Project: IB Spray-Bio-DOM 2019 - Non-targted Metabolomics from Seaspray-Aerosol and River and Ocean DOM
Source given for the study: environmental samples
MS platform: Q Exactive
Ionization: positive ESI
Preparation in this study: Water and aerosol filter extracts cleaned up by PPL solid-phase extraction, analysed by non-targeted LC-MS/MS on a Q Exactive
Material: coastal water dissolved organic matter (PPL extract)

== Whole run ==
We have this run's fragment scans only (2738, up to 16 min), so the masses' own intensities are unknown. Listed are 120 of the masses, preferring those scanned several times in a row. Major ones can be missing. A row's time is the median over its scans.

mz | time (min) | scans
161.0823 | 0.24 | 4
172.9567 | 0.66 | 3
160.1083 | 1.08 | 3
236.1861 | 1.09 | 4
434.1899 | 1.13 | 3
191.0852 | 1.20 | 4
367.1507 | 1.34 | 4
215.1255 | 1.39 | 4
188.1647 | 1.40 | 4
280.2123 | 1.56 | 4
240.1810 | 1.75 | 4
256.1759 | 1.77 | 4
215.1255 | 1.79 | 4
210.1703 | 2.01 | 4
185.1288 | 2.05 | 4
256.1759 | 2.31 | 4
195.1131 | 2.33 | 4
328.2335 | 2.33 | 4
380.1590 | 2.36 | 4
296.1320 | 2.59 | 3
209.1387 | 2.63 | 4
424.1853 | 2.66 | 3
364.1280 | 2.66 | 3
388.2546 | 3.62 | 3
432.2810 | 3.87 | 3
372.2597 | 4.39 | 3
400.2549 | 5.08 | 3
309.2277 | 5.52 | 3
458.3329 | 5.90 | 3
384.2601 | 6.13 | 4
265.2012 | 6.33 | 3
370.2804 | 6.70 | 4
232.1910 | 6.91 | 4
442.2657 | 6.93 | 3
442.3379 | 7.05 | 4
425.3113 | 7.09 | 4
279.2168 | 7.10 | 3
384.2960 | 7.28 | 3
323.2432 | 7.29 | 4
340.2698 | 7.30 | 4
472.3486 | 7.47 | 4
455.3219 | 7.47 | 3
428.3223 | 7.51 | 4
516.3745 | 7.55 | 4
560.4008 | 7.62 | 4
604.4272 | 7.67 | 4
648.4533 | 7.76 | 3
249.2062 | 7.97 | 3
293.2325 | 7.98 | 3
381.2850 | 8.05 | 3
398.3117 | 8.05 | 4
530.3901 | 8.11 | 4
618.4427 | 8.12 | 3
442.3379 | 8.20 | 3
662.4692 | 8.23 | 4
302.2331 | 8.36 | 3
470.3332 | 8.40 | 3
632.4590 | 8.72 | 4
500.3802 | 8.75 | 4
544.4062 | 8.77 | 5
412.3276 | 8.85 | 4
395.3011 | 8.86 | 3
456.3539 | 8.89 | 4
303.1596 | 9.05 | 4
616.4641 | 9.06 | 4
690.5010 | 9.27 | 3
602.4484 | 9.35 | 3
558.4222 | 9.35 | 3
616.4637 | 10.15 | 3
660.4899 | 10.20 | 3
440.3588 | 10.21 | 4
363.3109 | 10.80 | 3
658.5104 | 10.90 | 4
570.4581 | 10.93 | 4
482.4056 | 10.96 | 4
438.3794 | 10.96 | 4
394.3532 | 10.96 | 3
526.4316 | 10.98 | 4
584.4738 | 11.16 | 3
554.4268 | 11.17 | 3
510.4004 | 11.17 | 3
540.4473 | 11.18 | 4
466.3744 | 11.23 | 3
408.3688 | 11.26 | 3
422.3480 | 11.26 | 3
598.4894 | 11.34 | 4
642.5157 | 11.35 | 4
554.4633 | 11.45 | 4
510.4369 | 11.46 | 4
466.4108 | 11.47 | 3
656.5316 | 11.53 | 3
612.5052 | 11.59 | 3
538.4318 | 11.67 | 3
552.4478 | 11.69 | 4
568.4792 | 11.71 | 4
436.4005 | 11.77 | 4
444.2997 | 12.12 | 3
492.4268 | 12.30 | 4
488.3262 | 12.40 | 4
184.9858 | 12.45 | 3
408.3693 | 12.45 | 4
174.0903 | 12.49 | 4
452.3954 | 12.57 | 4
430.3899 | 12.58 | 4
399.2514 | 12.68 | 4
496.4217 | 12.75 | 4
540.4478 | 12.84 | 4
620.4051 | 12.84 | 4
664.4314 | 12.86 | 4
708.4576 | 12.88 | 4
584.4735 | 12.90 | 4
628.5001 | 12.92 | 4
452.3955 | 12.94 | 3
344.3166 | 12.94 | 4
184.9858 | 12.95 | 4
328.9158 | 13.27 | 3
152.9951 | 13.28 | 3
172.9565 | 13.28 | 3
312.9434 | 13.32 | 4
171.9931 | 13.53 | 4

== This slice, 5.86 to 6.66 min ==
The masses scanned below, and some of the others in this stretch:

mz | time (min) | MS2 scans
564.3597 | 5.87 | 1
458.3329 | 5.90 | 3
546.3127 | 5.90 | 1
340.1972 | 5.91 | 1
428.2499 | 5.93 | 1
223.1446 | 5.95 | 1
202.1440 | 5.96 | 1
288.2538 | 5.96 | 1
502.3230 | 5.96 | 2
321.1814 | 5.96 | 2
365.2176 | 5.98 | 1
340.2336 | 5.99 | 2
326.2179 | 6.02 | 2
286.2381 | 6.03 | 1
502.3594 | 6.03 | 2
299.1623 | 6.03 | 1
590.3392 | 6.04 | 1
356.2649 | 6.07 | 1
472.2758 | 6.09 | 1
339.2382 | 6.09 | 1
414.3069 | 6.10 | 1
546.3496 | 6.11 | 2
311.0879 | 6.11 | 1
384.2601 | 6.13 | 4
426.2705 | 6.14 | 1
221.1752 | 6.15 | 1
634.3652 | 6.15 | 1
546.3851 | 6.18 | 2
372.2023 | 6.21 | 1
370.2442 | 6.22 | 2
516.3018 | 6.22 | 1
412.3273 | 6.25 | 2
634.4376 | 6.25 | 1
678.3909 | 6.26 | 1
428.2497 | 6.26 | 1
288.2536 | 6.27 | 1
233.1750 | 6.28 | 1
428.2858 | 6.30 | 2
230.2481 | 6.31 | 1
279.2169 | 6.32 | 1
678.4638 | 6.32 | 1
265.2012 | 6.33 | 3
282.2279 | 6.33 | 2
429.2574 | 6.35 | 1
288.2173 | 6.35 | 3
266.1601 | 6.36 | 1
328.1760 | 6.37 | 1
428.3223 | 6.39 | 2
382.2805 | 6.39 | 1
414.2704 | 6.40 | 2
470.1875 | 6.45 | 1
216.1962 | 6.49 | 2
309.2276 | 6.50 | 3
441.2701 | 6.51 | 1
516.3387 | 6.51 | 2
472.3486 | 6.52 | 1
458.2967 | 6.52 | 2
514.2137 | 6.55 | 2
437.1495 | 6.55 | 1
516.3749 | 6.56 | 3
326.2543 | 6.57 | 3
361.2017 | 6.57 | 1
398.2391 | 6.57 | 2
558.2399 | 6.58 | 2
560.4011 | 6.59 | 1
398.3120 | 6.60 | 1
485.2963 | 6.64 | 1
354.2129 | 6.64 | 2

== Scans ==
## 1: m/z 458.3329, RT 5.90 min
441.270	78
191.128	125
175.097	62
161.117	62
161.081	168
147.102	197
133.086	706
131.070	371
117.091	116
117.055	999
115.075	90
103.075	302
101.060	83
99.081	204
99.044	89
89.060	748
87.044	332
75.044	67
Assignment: Ion C21H48NO9+, likely [M+NH4]+ of C21H44O9; structure open.
Peak assignments:
  191.128 = C9H19O4+
  175.097 = C8H15O4+
  161.117 = C8H17O3+
  161.081 = C7H13O4+
  147.102 = C7H15O3+
  131.070 = C6H11O3+
  117.091 = C6H13O2+
  117.055 = C5H9O3+
  115.075 = C6H11O2+
  103.075 = C5H11O2+
  101.060 = C5H9O2+
  99.081 = C6H11O+
  99.044 = C5H7O2+
  89.060 = C4H9O2+
  87.044 = C4H7O2+
  75.044 = C3H7O2+

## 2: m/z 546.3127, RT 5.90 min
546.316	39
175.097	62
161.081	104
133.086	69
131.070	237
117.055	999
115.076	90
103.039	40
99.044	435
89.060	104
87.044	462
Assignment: Ion C23H48NO13+, likely [M+NH4]+ of C23H44O13; structure open. Likely class: Carboxylic acids and derivatives.
Structure candidates for C23H44O13 [M+NH4]+, most likely first:
  COC(=O)CCOCCOCCOCCOCCOCCOCCOCCOCCOCCC(=O)O (18%)
  COC(=O)CCOCCOCCOCCOCCOCCOCCOCCOCCOCC(=O)OC (6%)
  none of these (76%)
Peak assignments:
  546.316 = C23H48NO13+ precursor
  175.097 = C8H15O4+
  161.081 = C7H13O4+
  131.070 = C6H11O3+
  117.055 = C5H9O3+
  115.076 = C6H11O2+
  99.044 = C5H7O2+
  89.060 = C4H9O2+
  87.044 = C4H7O2+

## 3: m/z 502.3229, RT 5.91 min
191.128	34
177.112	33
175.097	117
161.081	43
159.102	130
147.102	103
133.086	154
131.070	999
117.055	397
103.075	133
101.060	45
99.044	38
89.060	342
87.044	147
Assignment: Ion C22H48NO11+, likely [M+NH4]+ of C22H44O11; structure open.
Structure candidates for C22H44O11 [M+NH4]+, most likely first:
  COC(=O)COCCOCCOCCOCCOCCOCCOCCOCCOC(C)C (23%)
  CCOCCOCCOCCOCCOCCOCCOCCOCCOCCC(=O)OC (18%)
  CCOC(=O)CCOCCOCCOCCOCCOCCOCCOCCOCCOC (9%)
  none of these (50%)
Peak assignments:
  175.097 = C8H15O4+
  161.081 = C7H13O4+
  159.102 = C8H15O3+
  147.102 = C7H15O3+
  131.070 = C6H11O3+
  117.055 = C5H9O3+
  103.075 = C5H11O2+
  101.060 = C5H9O2+
  89.060 = C4H9O2+
  87.044 = C4H7O2+

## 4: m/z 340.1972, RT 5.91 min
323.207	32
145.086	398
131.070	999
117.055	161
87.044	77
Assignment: Ion C14H30NO8+, likely [M+NH4]+ of C14H26O8; structure open.
Structure candidates for C14H26O8 [M+NH4]+, most likely first:
  CCOC(=O)CCOCCOCCOCCOCCC(=O)O (4%)
  O=CCOCCOCCOCCOCCOCCOCC=O (4%)
  CCOC(=O)COCCOCCOCCOCC(=O)OCC (4%)
  COC(=O)CCOCCOCCOCCOCCC(=O)OC (3%)
  none of these (85%)
Peak assignments:
  145.086 = C7H13O3+
  131.070 = C6H11O3+
  117.055 = C5H9O3+
  87.044 = C4H7O2+

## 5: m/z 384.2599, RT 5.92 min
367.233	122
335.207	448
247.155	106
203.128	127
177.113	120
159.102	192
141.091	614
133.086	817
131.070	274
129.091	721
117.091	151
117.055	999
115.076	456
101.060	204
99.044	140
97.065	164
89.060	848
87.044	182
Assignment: Ion C17H38NO8+, likely [M+NH4]+ of C17H34O8; structure open. Likely class: Organooxygen compounds.
Peak assignments:
  367.233 = C17H35O8+ (loss of NH3)
  335.207 = C16H31O7+
  203.128 = C10H19O4+
  177.113 = C8H17O4+
  159.102 = C8H15O3+
  141.091 = C8H13O2+
  131.070 = C6H11O3+
  129.091 = C7H13O2+
  117.091 = C6H13O2+
  117.055 = C5H9O3+
  115.076 = C6H11O2+
  101.060 = C5H9O2+
  99.044 = C5H7O2+
  97.065 = C6H9O+
  89.060 = C4H9O2+
  87.044 = C4H7O2+

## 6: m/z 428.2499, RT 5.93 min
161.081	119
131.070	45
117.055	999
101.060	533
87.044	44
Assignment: Ion C18H38NO10+, likely [M+NH4]+ of C18H34O10; structure open.
Structure candidates for C18H34O10 [M+NH4]+, most likely first:
  COC(=O)COCCOCCOCCOCCOCCOCCOCC(C)=O (in silico) (7%)
  CCOC(=O)CCOCCOCCOCCOCCOCCOCC(=O)OC (6%)
  none of these (87%)
Peak assignments:
  161.081 = C7H13O4+
  131.070 = C6H11O3+
  117.055 = C5H9O3+
  101.060 = C5H9O2+
  87.044 = C4H7O2+

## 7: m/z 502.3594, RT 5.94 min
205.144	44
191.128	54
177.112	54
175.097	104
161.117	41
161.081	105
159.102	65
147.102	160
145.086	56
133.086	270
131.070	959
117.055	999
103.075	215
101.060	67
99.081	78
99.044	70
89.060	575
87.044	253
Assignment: Ion C23H52NO10+, likely [M+NH4]+ of C23H48O10; structure open. Likely class: Organooxygen compounds.
Peak assignments:
  205.144 = C10H21O4+
  191.128 = C9H19O4+
  177.112 = C8H17O4+
  175.097 = C8H15O4+
  161.117 = C8H17O3+
  161.081 = C7H13O4+
  159.102 = C8H15O3+
  147.102 = C7H15O3+
  145.086 = C7H13O3+
  131.070 = C6H11O3+
  117.055 = C5H9O3+
  103.075 = C5H11O2+
  101.060 = C5H9O2+
  99.081 = C6H11O+
  99.044 = C5H7O2+
  89.060 = C4H9O2+
  87.044 = C4H7O2+

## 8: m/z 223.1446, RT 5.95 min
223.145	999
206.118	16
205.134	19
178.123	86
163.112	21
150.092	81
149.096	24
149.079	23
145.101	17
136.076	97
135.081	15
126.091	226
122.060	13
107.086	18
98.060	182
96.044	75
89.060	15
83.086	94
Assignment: Ion formula C12H19N2O2+; adduct and structure open.
Peak assignments:
  223.145 = C12H19N2O2+ precursor
  206.118 = C12H16NO2+ (loss of NH3)
  205.134 = C12H17N2O+ (loss of H2O)
  178.123 = C11H16NO+ (loss of CH3NO)
  163.112 = C11H15O+ (loss of CH4N2O)
  150.092 = C9H12NO+ (loss of C3H7NO)
  149.096 = C10H13O+ (loss of C2H6N2O)
  145.101 = C11H13+ (loss of CH6N2O2)
  136.076 = C8H10NO+ (loss of C4H9NO)
  135.081 = C9H11O+ (loss of C3H8N2O)
  126.091 = C7H12NO+ (loss of C5H7NO)
  122.060 = C7H8NO+
  107.086 = C8H11+
  98.060 = C5H8NO+
  96.044 = C5H6NO+
  83.086 = C6H11+

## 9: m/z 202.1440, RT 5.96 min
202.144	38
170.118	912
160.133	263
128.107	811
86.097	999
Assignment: Ion formula C10H20NO3+; adduct and structure open. Likely class: Carboxylic acids and derivatives.
Peak assignments:
  202.144 = C10H20NO3+ precursor
  170.118 = C9H16NO2+ (loss of CH4O)
  160.133 = C8H18NO2+ (loss of C2H2O)
  128.107 = C7H14NO+ (loss of C3H6O2)
  86.097 = C5H12N+

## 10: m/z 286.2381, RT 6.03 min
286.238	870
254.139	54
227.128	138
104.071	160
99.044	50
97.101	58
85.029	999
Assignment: Candidate ion formulas, none certain: C16H32NO3+, score 0.60. If right, neutral C16H31NO3, [M+H]+. Assuming C16H32NO3+: assigned product ions: 104.071 C4H10NO2+, 99.044 C5H7O2+, 97.101 C7H13+, 85.029 C4H5O2+.

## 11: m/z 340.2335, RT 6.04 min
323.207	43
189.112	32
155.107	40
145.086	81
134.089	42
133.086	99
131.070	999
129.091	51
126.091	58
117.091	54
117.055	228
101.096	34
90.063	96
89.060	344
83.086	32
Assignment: Ion C15H34NO7+, likely [M+NH4]+ of C15H30O7; structure open.
Peak assignments:
  323.207 = C15H31O7+ (loss of NH3)
  155.107 = C9H15O2+
  145.086 = C7H13O3+
  131.070 = C6H11O3+
  129.091 = C7H13O2+
  117.091 = C6H13O2+
  117.055 = C5H9O3+
  89.060 = C4H9O2+

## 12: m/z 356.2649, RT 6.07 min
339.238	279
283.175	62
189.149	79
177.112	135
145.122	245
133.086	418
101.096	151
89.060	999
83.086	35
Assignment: Likely CCCCOCCOCCOCCOCCOCCOCCO (C16H34O7, [M+NH4]+). Likely class: Organooxygen compounds.
Structure candidates for C16H34O7 [M+NH4]+, most likely first:
  CCCCOCCOCCOCCOCCOCCOCCO (70%)
  CC(C)COCCOCCOCCOCCOCCOCCO (3%)
  none of these (27%)
Peak assignments:
  339.238 = C16H35O7+ (loss of NH3)
  283.175 = C12H27O7+ (loss of C4H11N)
  189.149 = C10H21O3+
  177.112 = C8H17O4+
  145.122 = C8H17O2+
  101.096 = C6H13O+
  89.060 = C4H9O2+

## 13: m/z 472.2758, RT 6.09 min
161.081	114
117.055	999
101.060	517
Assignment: Ion C20H42NO11+, likely [M+NH4]+ of C20H38O11; structure open.
Structure candidates for C20H38O11 [M+NH4]+, most likely first:
  CCOC(=O)CCOCCOCCOCCOCCOCCOCCOCC(=O)OC (12%)
  COC(=O)COCCOCCOCCOCCOCCOCCOCCOCC(C)=O (in silico) (5%)
  COC(=O)CCCOCCOCCOCCOCCOCCOCCOCC(=O)OC (in silico) (3%)
  none of these (80%)
Peak assignments:
  161.081 = C7H13O4+
  117.055 = C5H9O3+
  101.060 = C5H9O2+

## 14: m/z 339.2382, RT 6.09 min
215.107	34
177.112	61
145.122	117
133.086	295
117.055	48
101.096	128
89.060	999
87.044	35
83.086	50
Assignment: Elutes with scan 12, and the two masses fit one molecule, C16H34O7, as [M+NH4]+ there and [M+H]+ here. Tentatively CCCCOCCOCCOCCOCCOCCOCCO (C16H34O7, [M+H]+). Likely class: Organooxygen compounds.
Structure candidates for C16H34O7 [M+H]+, most likely first:
  CCCCOCCOCCOCCOCCOCCOCCO (63%)
  CCC(C)C(O)COCCOCCOCCOCCOCCO (4%)
  none of these (33%)
Peak assignments:
  177.112 = C8H17O4+
  145.122 = C8H17O2+
  117.055 = C5H9O3+
  101.096 = C6H13O+
  89.060 = C4H9O2+
  83.086 = C6H11+

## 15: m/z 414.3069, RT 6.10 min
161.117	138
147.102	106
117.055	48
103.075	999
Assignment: Ion C19H44NO8+, likely [M+NH4]+ of C19H40O8; structure open. Likely class: Organooxygen compounds.
Peak assignments:
  161.117 = C8H17O3+
  147.102 = C7H15O3+
  117.055 = C5H9O3+
  103.075 = C5H11O2+

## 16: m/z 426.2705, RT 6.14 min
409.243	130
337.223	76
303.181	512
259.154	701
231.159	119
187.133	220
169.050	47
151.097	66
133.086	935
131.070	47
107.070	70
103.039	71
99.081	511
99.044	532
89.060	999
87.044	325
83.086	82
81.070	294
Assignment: Ion C19H40NO9+, likely [M+NH4]+ of C19H36O9; structure open.
Peak assignments:
  409.243 = C19H37O9+ (loss of NH3)
  337.223 = C16H33O7+ (loss of C3H7NO2)
  231.159 = C12H23O4+
  187.133 = C10H19O3+
  169.050 = C8H9O4+
  151.097 = C6H15O4+
  131.070 = C6H11O3+
  107.070 = C4H11O3+
  103.039 = C4H7O3+
  99.081 = C6H11O+
  99.044 = C5H7O2+
  89.060 = C4H9O2+
  87.044 = C4H7O2+
  83.086 = C6H11+
  81.070 = C6H9+

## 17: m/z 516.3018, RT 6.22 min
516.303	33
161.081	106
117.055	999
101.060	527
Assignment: Ion C22H46NO12+, likely [M+NH4]+ of C22H42O12; structure open. Likely class: Carboxylic acids and derivatives.
Structure candidates for C22H42O12 [M+NH4]+, most likely first:
  CCOC(=O)CCOCCOCCOCCOCCOCCOCCOCCOCC(=O)OC (6%)
  COC(=O)COCCOCCOCCOCCOCCOCCOCCOCCOCC(C)=O (in silico) (5%)
  COC(=O)CCCOCCOCCOCCOCCOCCOCCOCCOCC(=O)OC (in silico) (3%)
  none of these (86%)
Peak assignments:
  516.303 = C22H46NO12+ precursor
  161.081 = C7H13O4+
  117.055 = C5H9O3+
  101.060 = C5H9O2+

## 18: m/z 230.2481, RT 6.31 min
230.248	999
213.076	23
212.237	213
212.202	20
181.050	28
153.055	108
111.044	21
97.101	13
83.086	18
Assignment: Ion C14H32NO+, likely [M+H]+ of C14H31NO; structure open.
Peak assignments:
  230.248 = C14H32NO+ precursor
  212.237 = C14H30N+ (loss of H2O)
  97.101 = C7H13+
  83.086 = C6H11+

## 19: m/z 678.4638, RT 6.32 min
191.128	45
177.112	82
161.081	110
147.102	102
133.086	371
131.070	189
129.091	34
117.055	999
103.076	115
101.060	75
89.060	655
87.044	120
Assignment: Ion C31H68NO14+, likely [M+NH4]+ of C31H64O14; structure open. Likely class: Organooxygen compounds. A better scan would help confirm this.
Peak assignments:
  191.128 = C9H19O4+
  177.112 = C8H17O4+
  161.081 = C7H13O4+
  147.102 = C7H15O3+
  131.070 = C6H11O3+
  117.055 = C5H9O3+
  103.076 = C5H11O2+
  101.060 = C5H9O2+
  89.060 = C4H9O2+
  87.044 = C4H7O2+

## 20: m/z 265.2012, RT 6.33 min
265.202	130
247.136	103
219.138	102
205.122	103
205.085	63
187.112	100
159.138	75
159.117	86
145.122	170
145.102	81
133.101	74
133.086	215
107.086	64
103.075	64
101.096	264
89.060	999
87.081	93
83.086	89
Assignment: Ion C13H29O5+, likely [M+H]+ of C13H28O5; structure open. Likely class: Organooxygen compounds.
Peak assignments:
  265.202 = C13H29O5+ precursor
  159.138 = C9H19O2+
  145.122 = C8H17O2+
  145.102 = C11H13+
  107.086 = C8H11+
  103.075 = C5H11O2+
  101.096 = C6H13O+
  89.060 = C4H9O2+
  87.081 = C5H11O+
  83.086 = C6H11+

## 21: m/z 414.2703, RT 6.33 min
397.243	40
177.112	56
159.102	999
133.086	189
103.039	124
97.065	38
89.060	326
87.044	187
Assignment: Ion C18H40NO9+, likely [M+NH4]+ of C18H36O9; structure open. Likely class: Carboxylic acids and derivatives.
Structure candidates for C18H36O9 [M+NH4]+, most likely first:
  CCCCOC(=O)COCCOCCOCCOCCOCCOCCO (34%)
  C=COCCOCCOCCOCCOCCOCCOCCOCCO (4%)
  none of these (62%)
Peak assignments:
  397.243 = C18H37O9+ (loss of NH3)
  177.112 = C8H17O4+
  159.102 = C8H15O3+
  103.039 = C4H7O3+
  89.060 = C4H9O2+
  87.044 = C4H7O2+

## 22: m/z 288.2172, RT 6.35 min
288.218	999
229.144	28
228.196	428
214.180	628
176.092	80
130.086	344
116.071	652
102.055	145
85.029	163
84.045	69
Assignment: Ion formula C15H30NO4+; adduct and structure open.
Peak assignments:
  288.218 = C15H30NO4+ precursor
  229.144 = C12H21O4+ (loss of C3H9N)
  228.196 = C13H26NO2+ (loss of C2H4O2)
  214.180 = C12H24NO2+ (loss of C3H6O2)
  176.092 = C7H14NO4+
  130.086 = C6H12NO2+
  116.071 = C5H10NO2+
  102.055 = C4H8NO2+
  85.029 = C4H5O2+
  84.045 = C4H6NO+

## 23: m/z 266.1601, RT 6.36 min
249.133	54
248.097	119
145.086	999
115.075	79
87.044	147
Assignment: Ion C11H24NO6+, likely [M+NH4]+ of C11H20O6; structure open.
Peak assignments:
  249.133 = C11H21O6+ (loss of NH3)
  145.086 = C7H13O3+
  115.075 = C6H11O2+
  87.044 = C4H7O2+

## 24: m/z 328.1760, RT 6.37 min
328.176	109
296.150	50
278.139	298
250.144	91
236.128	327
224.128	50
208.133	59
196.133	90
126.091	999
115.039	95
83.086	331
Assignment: Ion formula C16H26NO6+; adduct and structure open.
Peak assignments:
  328.176 = C16H26NO6+ precursor
  296.150 = C15H22NO5+ (loss of CH4O)
  278.139 = C15H20NO4+
  250.144 = C14H20NO3+ (loss of C2H6O3)
  236.128 = C13H18NO3+ (loss of C3H8O3)
  224.128 = C12H18NO3+
  208.133 = C12H18NO2+
  196.133 = C11H18NO2+
  126.091 = C7H12NO+
  115.039 = C5H7O3+
  83.086 = C6H11+

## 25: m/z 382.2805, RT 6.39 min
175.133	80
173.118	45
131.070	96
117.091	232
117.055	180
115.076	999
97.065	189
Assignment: Ion C18H40NO7+, likely [M+NH4]+ of C18H36O7; structure open. Likely class: Organooxygen compounds.
Structure candidates for C18H36O7 [M+NH4]+, most likely first:
  CC(O)COC(C)COC(C)COC(C)COC(C)COCC1CO1 (in silico) (7%)
  CC(O)COC(C)COCC(C)OCC(C)OCC1COC(C)(C)O1 (4%)
  CC(=O)COCC(C)OCC(C)OCC(C)OCC(C)OCC(C)O (in silico) (3%)
  none of these (86%)
Peak assignments:
  175.133 = C9H19O3+
  173.118 = C9H17O3+
  131.070 = C6H11O3+
  117.091 = C6H13O2+
  117.055 = C5H9O3+
  115.076 = C6H11O2+
  97.065 = C6H9O+

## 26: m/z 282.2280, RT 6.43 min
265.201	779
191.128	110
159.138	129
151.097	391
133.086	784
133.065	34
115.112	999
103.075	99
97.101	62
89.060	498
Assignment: Appears at about the same time as scan 20, and together they fit one molecule, C13H28O5, as [M+H]+ there and [M+NH4]+ here. The ion is then C13H32NO5+.
Peak assignments:
  265.201 = C13H29O5+ (loss of NH3)
  151.097 = C6H15O4+
  115.112 = C7H15O+
  103.075 = C5H11O2+
  97.101 = C7H13+
  89.060 = C4H9O2+

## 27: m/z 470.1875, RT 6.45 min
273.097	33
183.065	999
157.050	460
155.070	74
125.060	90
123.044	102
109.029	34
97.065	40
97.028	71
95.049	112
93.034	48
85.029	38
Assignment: Ion C18H32NO13+, likely [M+NH4]+ of C18H28O13; structure open.
Peak assignments:
  183.065 = C9H11O4+
  157.050 = C7H9O4+
  155.070 = C8H11O3+
  125.060 = C7H9O2+
  123.044 = C7H7O2+
  97.065 = C6H9O+
  97.028 = C5H5O2+
  95.049 = C6H7O+
  93.034 = C6H5O+

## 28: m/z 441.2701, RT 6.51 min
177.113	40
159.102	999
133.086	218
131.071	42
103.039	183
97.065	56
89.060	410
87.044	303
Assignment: Ion formula probably C20H41O10+.
Peak assignments:
  177.113 = C8H17O4+
  159.102 = C8H15O3+
  131.071 = C6H11O3+
  103.039 = C4H7O3+
  97.065 = C6H9O+
  89.060 = C4H9O2+
  87.044 = C4H7O2+

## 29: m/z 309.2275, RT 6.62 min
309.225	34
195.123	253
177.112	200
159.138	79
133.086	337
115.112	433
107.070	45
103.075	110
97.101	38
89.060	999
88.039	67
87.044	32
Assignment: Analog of Tetraethyleneglycol monobutyl ether (CCCCOCCOCCOCCOCCO); mass difference +58.0419, +C3H6O. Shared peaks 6, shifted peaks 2. So [M+H]+ of C15H32O6. The formula is firmer than the structure.
Peak assignments:
  309.225 = C15H33O6+ precursor
  195.123 = C8H19O5+
  177.112 = C8H17O4+
  159.138 = C9H19O2+
  115.112 = C7H15O+
  107.070 = C4H11O3+
  103.075 = C5H11O2+
  89.060 = C4H9O2+
  87.044 = C4H7O2+

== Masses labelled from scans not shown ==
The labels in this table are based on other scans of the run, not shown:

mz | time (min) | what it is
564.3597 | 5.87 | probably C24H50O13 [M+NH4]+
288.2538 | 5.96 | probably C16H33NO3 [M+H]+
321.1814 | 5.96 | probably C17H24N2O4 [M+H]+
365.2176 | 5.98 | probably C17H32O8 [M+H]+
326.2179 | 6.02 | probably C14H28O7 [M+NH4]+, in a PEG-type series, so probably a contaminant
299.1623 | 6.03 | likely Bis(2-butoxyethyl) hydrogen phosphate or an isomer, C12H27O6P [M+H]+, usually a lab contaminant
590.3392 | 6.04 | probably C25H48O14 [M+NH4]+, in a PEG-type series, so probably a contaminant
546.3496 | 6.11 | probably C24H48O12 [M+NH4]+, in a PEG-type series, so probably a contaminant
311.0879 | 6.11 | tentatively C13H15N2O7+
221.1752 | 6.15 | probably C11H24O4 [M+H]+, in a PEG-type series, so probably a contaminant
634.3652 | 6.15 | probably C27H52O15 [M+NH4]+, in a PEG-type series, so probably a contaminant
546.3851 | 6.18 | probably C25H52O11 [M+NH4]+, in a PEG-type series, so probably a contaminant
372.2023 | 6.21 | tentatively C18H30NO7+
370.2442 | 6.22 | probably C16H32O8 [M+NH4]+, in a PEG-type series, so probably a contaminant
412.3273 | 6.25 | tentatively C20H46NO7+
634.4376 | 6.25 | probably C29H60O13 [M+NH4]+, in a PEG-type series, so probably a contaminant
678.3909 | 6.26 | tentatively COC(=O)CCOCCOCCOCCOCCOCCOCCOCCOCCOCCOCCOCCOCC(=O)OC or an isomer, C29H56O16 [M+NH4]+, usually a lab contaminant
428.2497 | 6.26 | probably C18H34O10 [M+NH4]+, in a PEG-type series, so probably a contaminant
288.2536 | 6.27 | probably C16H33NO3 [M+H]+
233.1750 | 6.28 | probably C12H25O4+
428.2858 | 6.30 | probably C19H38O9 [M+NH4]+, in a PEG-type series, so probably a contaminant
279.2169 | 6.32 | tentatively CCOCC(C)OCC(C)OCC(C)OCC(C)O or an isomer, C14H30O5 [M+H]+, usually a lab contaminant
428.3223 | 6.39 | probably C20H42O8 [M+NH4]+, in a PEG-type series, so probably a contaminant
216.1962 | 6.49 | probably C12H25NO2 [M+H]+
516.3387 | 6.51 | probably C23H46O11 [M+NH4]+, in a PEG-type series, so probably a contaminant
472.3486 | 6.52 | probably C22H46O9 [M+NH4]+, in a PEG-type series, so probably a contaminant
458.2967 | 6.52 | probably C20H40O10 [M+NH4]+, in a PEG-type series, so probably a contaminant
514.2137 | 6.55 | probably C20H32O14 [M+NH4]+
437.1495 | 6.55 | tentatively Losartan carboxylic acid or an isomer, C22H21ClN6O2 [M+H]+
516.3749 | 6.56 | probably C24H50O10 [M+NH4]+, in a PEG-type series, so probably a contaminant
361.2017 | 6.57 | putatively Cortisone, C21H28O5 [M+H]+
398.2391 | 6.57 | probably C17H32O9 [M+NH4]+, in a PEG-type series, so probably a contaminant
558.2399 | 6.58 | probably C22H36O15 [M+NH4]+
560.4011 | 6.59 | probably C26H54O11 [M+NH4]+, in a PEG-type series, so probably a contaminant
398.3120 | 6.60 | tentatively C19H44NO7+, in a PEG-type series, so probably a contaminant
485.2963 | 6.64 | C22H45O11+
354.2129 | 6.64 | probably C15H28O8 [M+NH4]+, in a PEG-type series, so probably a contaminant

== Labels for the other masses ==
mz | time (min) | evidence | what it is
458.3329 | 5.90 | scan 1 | probably C21H44O9 [M+NH4]+, in a PEG-type series, so probably a contaminant
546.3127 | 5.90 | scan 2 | probably C23H44O13 [M+NH4]+, in a PEG-type series, so probably a contaminant
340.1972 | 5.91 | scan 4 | probably C14H26O8 [M+NH4]+, in a PEG-type series, so probably a contaminant
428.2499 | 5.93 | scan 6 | probably C18H34O10 [M+NH4]+, in a PEG-type series, so probably a contaminant
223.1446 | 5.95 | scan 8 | C12H19N2O2+
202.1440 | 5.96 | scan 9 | C10H20NO3+
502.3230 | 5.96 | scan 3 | probably C22H44O11 [M+NH4]+, in a PEG-type series, so probably a contaminant
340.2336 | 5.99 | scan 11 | probably C15H30O7 [M+NH4]+, in a PEG-type series, so probably a contaminant
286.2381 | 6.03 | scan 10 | unknown
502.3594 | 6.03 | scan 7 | probably C23H48O10 [M+NH4]+, in a PEG-type series, so probably a contaminant
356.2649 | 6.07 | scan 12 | likely CCCCOCCOCCOCCOCCOCCOCCO, C16H34O7 [M+NH4]+, usually a lab contaminant
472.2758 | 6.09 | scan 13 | probably C20H38O11 [M+NH4]+, in a PEG-type series, so probably a contaminant
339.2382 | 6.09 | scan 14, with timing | probably [M+H]+ of the molecule that gives 356.2649 (likely CCCCOCCOCCOCCOCCOCCOCCO), usually a lab contaminant
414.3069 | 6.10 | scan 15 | probably C19H40O8 [M+NH4]+, in a PEG-type series, so probably a contaminant
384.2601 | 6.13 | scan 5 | probably C17H34O8 [M+NH4]+, in a PEG-type series, so probably a contaminant
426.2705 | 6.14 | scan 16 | probably C19H36O9 [M+NH4]+
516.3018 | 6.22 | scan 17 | probably C22H42O12 [M+NH4]+, in a PEG-type series, so probably a contaminant
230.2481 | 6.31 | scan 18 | probably C14H31NO [M+H]+
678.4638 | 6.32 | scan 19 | probably C31H64O14 [M+NH4]+, in a PEG-type series, so probably a contaminant
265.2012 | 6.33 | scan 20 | probably C13H28O5 [M+H]+, in a PEG-type series, so probably a contaminant
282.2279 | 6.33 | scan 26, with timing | probably [M+NH4]+ of the molecule that gives 265.2012 (C13H28O5), in a PEG-type series, so probably a contaminant
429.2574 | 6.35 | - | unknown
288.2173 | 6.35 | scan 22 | C15H30NO4+
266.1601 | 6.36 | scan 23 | probably C11H20O6 [M+NH4]+, in a PEG-type series, so probably a contaminant
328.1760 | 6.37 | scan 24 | C16H26NO6+
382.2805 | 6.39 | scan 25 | probably C18H36O7 [M+NH4]+
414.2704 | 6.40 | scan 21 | probably C18H36O9 [M+NH4]+, in a PEG-type series, so probably a contaminant
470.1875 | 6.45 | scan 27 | probably C18H28O13 [M+NH4]+
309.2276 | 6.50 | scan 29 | probably C15H32O6 [M+H]+, in a PEG-type series, so probably a contaminant
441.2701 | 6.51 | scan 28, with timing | probably [M+H]+ of the molecule that gives 458.2967 (C20H40O10), in a PEG-type series, so probably a contaminant
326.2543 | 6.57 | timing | probably [M+NH4]+ of the molecule that gives 309.2276 (C15H32O6), in a PEG-type series, so probably a contaminant

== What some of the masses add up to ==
- At 6.07 min, 2 masses probably come from one molecule, likely CCCCOCCOCCOCCOCCOCCOCCO (C16H34O7), usually a lab contaminant: 356.2649 [M+NH4]+ and 339.2382 [M+H]+.
- At 6.33 min, 2 masses probably come from one molecule, C13H28O5, in a PEG-type series, so probably a contaminant: 265.2012 [M+H]+ and 282.2279 [M+NH4]+.
- At 6.50 min, 2 masses probably come from one molecule, C15H32O6, in a PEG-type series, so probably a contaminant: 309.2276 [M+H]+ and 326.2543 [M+NH4]+.
- At 6.52 min, 2 masses probably come from one molecule, C20H40O10, in a PEG-type series, so probably a contaminant: 458.2967 [M+NH4]+ and 441.2701 [M+H]+.